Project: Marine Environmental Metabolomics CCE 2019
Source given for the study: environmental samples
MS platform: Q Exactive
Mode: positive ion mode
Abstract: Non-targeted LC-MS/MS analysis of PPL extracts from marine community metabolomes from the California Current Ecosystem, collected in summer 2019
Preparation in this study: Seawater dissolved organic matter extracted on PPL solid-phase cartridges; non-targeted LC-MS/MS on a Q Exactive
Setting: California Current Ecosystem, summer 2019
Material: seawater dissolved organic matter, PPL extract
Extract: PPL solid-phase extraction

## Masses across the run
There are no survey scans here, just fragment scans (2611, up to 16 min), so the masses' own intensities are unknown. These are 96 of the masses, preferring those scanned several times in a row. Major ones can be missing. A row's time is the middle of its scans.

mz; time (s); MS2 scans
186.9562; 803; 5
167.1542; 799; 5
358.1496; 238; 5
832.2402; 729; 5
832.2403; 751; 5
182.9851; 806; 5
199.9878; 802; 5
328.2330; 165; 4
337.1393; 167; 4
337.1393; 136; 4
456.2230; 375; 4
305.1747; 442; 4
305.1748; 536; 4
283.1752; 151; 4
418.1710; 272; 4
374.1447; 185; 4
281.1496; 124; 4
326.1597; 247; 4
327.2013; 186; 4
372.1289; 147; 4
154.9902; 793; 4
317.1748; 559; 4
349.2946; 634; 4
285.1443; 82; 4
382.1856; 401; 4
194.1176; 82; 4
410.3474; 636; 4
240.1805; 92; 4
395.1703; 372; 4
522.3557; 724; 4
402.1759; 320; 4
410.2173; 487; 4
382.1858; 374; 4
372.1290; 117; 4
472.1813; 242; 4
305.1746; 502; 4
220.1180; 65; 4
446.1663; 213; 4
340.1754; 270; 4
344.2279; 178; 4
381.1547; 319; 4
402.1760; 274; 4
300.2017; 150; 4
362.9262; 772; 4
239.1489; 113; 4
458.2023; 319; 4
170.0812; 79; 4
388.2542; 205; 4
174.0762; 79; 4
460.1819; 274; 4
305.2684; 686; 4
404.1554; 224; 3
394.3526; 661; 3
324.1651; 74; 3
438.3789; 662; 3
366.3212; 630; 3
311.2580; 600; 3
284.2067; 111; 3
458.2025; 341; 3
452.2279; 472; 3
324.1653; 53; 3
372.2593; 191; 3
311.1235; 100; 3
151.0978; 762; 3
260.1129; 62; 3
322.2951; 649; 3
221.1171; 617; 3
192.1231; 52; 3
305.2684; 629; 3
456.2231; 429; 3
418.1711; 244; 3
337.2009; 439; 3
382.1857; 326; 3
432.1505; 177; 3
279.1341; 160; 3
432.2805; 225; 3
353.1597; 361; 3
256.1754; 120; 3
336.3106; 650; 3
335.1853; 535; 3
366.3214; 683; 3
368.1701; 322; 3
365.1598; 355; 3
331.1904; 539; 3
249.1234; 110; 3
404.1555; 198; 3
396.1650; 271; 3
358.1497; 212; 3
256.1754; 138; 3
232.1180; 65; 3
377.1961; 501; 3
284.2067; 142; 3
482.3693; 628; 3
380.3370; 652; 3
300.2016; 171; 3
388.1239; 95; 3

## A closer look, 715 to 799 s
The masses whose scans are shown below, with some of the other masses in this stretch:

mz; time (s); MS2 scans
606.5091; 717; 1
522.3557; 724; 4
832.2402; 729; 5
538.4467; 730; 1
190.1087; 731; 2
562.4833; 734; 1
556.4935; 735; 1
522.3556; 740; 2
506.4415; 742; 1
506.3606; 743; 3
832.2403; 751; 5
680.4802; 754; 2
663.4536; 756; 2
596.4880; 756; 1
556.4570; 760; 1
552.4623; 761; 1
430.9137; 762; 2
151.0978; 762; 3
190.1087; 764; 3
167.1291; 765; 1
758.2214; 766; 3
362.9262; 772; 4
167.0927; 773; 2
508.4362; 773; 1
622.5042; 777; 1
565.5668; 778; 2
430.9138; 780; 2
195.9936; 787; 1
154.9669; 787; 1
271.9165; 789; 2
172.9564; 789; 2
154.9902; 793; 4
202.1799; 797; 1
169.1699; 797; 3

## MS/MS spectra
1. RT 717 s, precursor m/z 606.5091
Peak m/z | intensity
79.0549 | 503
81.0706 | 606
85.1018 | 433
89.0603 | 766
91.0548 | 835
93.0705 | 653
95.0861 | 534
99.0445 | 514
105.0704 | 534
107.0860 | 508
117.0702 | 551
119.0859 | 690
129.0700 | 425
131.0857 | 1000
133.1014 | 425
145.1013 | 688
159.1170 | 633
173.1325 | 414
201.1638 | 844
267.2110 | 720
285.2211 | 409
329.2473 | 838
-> Tentative composition C37H68NO5+. (p = 0.65).
Fragment ions: 79.0549 C6H7+; 81.0706 C6H9+; 85.1018 C6H13+; 91.0548 C7H7+; 93.0705 C7H9+; 95.0861 C7H11+; 99.0445 C5H7O2+; 105.0704 C8H9+; 107.0860 C8H11+; 117.0702 C9H9+; 119.0859 C9H11+; 129.0700 C10H9+; 131.0857 C10H11+; 133.1014 C10H13+; 145.1013 C11H13+; 159.1170 C12H15+; 173.1325 C13H17+; 201.1638 C15H21+; 267.2110 C20H27+

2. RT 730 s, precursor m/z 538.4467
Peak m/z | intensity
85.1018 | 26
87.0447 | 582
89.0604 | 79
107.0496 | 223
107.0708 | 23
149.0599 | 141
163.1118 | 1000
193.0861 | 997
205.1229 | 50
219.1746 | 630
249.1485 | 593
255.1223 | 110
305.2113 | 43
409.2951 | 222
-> The ion is C32H60NO5+. (p = 0.99).
Fragment ions: 87.0447 C4H7O2+; 107.0496 C7H7O+; 149.0599 C9H9O2+; 163.1118 C11H15O+; 193.0861 C11H13O3+; 205.1229 C13H17O2+; 219.1746 C15H23O+; 249.1485 C15H21O3+; 409.2951 C24H41O5+

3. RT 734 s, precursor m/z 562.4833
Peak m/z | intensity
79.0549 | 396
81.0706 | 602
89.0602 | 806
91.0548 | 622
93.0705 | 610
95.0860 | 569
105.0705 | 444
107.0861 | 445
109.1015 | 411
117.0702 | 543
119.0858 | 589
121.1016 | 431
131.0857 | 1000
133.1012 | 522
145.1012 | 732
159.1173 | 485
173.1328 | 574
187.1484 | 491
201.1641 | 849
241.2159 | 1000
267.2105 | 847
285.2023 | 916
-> Ion C35H64NO4+, likely [M+NH4]+ of C35H60O4; structure open. (p = 0.93).
Fragment ions: 79.0549 C6H7+; 81.0706 C6H9+; 91.0548 C7H7+; 93.0705 C7H9+; 95.0860 C7H11+; 105.0705 C8H9+; 107.0861 C8H11+; 109.1015 C8H13+; 117.0702 C9H9+; 119.0858 C9H11+; 121.1016 C9H13+; 131.0857 C10H11+; 133.1012 C10H13+; 145.1012 C11H13+; 159.1173 C12H15+; 173.1328 C13H17+; 187.1484 C14H19+; 201.1641 C15H21+

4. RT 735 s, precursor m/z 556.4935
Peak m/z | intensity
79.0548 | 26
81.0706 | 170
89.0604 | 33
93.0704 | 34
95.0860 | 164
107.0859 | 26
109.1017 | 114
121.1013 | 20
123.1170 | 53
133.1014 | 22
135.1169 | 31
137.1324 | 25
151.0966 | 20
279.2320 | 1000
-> Ion C33H66NO5+, likely [M+NH4]+ of C33H62O5; structure open. (p = 0.76).
Fragment ions: 81.0706 C6H9+; 95.0860 C7H11+; 109.1017 C8H13+; 123.1170 C9H15+; 279.2320 C18H31O2+

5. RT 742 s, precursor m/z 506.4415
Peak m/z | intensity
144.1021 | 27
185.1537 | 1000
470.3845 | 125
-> Level 4: C28H60NO6+.
Fragment ions: 185.1537 C11H21O2+

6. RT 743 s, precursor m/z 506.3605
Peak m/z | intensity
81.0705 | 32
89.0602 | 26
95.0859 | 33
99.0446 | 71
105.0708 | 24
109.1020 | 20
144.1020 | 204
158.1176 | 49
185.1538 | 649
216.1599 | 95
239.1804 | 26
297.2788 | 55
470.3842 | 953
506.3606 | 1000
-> By mass alone: 144.1020 C7H14NO2+, 99.0446 C5H7O2+.

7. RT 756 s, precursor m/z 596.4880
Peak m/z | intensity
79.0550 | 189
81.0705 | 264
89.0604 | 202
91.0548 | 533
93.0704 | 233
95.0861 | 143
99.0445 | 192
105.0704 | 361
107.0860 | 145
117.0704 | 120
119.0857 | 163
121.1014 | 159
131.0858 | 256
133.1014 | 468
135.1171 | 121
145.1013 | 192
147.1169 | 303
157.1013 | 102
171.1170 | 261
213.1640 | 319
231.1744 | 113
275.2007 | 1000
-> Ion C35H66NO6+, likely [M+NH4]+ of C35H62O6; structure open. (p = 0.78).
Fragment ions: 79.0550 C6H7+; 81.0705 C6H9+; 91.0548 C7H7+; 93.0704 C7H9+; 95.0861 C7H11+; 99.0445 C5H7O2+; 105.0704 C8H9+; 107.0860 C8H11+; 117.0704 C9H9+; 119.0857 C9H11+; 121.1014 C9H13+; 131.0858 C10H11+; 133.1014 C10H13+; 135.1171 C10H15+; 145.1013 C11H13+; 147.1169 C11H15+; 157.1013 C12H13+; 171.1170 C13H15+; 213.1640 C16H21+; 231.1744 C16H23O+; 275.2007 C18H27O2+

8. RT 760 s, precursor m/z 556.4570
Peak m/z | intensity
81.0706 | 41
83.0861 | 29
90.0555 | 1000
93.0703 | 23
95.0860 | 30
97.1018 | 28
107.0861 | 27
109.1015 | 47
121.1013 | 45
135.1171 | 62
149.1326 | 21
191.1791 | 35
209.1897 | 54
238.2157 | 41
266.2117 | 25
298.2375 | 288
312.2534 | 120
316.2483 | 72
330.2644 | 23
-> Ion C32H62NO6+, likely [M+H]+ of C32H61NO6; structure open. (p = 0.87). Likely class: Carboxylic acids and derivatives.
Fragment ions: 81.0706 C6H9+; 90.0555 C3H8NO2+; 109.1015 C8H13+; 121.1013 C9H13+; 135.1171 C10H15+; 209.1897 C14H25O+

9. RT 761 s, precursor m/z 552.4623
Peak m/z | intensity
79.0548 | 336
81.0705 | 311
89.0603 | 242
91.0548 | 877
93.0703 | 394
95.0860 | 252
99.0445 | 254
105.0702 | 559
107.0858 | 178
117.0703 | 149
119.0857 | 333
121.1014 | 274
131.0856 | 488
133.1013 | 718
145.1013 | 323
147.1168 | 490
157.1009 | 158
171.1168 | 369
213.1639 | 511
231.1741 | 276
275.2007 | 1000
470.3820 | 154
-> Ion C33H62NO5+, likely [M+NH4]+ of C33H58O5; structure open. (p = 0.76).
Fragment ions: 79.0548 C6H7+; 81.0705 C6H9+; 91.0548 C7H7+; 93.0703 C7H9+; 95.0860 C7H11+; 99.0445 C5H7O2+; 105.0702 C8H9+; 107.0858 C8H11+; 117.0703 C9H9+; 119.0857 C9H11+; 121.1014 C9H13+; 131.0856 C10H11+; 133.1013 C10H13+; 145.1013 C11H13+; 147.1168 C11H15+; 157.1009 C12H13+; 171.1168 C13H15+; 213.1639 C16H21+; 275.2007 C18H27O2+

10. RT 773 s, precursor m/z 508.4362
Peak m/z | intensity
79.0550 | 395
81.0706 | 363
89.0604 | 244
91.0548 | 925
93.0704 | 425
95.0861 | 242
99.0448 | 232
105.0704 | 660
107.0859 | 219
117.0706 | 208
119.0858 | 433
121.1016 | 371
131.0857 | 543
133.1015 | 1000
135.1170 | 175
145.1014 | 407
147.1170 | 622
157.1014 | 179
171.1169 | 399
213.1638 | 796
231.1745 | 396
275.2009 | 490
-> Ion C31H58NO4+, likely [M+NH4]+ of C31H54O4; structure open. (p = 0.96).
Fragment ions: 79.0550 C6H7+; 81.0706 C6H9+; 91.0548 C7H7+; 93.0704 C7H9+; 95.0861 C7H11+; 99.0448 C5H7O2+; 105.0704 C8H9+; 107.0859 C8H11+; 117.0706 C9H9+; 119.0858 C9H11+; 121.1016 C9H13+; 131.0857 C10H11+; 133.1015 C10H13+; 135.1170 C10H15+; 145.1014 C11H13+; 147.1170 C11H15+; 157.1014 C12H13+; 171.1169 C13H15+; 213.1638 C16H21+; 231.1745 C16H23O+; 275.2009 C18H27O2+

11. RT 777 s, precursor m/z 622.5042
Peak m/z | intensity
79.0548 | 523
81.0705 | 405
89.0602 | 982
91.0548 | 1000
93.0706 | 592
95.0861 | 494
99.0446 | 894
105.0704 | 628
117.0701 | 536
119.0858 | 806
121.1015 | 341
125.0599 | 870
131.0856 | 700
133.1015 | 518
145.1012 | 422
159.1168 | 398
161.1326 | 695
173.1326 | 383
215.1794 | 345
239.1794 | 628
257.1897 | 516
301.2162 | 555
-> By mass alone: 173.1326 C13H17+, 161.1326 C12H17+, 133.1015 C10H13+, 131.0856 C10H11+, 125.0599 C7H9O2+, 121.1015 C9H13+, 119.0858 C9H11+, 117.0701 C9H9+, 105.0704 C8H9+, 99.0446 C5H7O2+, 95.0861 C7H11+, 93.0706 C7H9+, 91.0548 C7H7+, 89.0602 C4H9O2+, 81.0705 C6H9+, 79.0548 C6H7+. Possible markers: 91.0548 (benzyl or tropylium), 89.0602 (polyethylene glycol unit).

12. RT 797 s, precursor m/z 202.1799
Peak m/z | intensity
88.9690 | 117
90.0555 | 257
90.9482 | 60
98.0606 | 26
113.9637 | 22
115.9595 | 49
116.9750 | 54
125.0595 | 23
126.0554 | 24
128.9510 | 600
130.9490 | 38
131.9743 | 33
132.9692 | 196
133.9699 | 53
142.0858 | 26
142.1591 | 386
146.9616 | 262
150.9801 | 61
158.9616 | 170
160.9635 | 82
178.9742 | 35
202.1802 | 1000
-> Ion C11H24NO2+, likely [M+H]+ of C11H23NO2; structure open.

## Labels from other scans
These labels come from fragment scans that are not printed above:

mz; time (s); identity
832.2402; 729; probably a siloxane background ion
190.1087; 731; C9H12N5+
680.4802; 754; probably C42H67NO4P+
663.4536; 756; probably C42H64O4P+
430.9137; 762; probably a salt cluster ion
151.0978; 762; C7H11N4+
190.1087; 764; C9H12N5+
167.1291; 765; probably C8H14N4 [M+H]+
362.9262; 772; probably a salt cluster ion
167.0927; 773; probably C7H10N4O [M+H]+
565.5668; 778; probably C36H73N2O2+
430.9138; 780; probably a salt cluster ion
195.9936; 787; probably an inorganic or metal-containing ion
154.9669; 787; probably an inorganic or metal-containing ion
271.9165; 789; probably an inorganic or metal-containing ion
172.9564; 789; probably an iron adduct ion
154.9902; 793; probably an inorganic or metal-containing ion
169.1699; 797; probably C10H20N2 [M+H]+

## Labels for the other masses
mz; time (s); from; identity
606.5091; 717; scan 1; tentatively C37H68NO5+
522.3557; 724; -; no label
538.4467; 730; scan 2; C32H60NO5+
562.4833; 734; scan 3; probably C35H60O4 [M+NH4]+
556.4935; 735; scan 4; probably C33H62O5 [M+NH4]+
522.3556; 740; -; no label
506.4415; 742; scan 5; C28H60NO6+
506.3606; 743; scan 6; no label
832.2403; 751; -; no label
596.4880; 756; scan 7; probably C35H62O6 [M+NH4]+
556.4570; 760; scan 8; probably C32H61NO6 [M+H]+
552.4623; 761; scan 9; probably C33H58O5 [M+NH4]+
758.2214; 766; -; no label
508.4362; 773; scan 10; probably C31H54O4 [M+NH4]+
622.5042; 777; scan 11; no label
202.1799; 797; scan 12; probably C11H23NO2 [M+H]+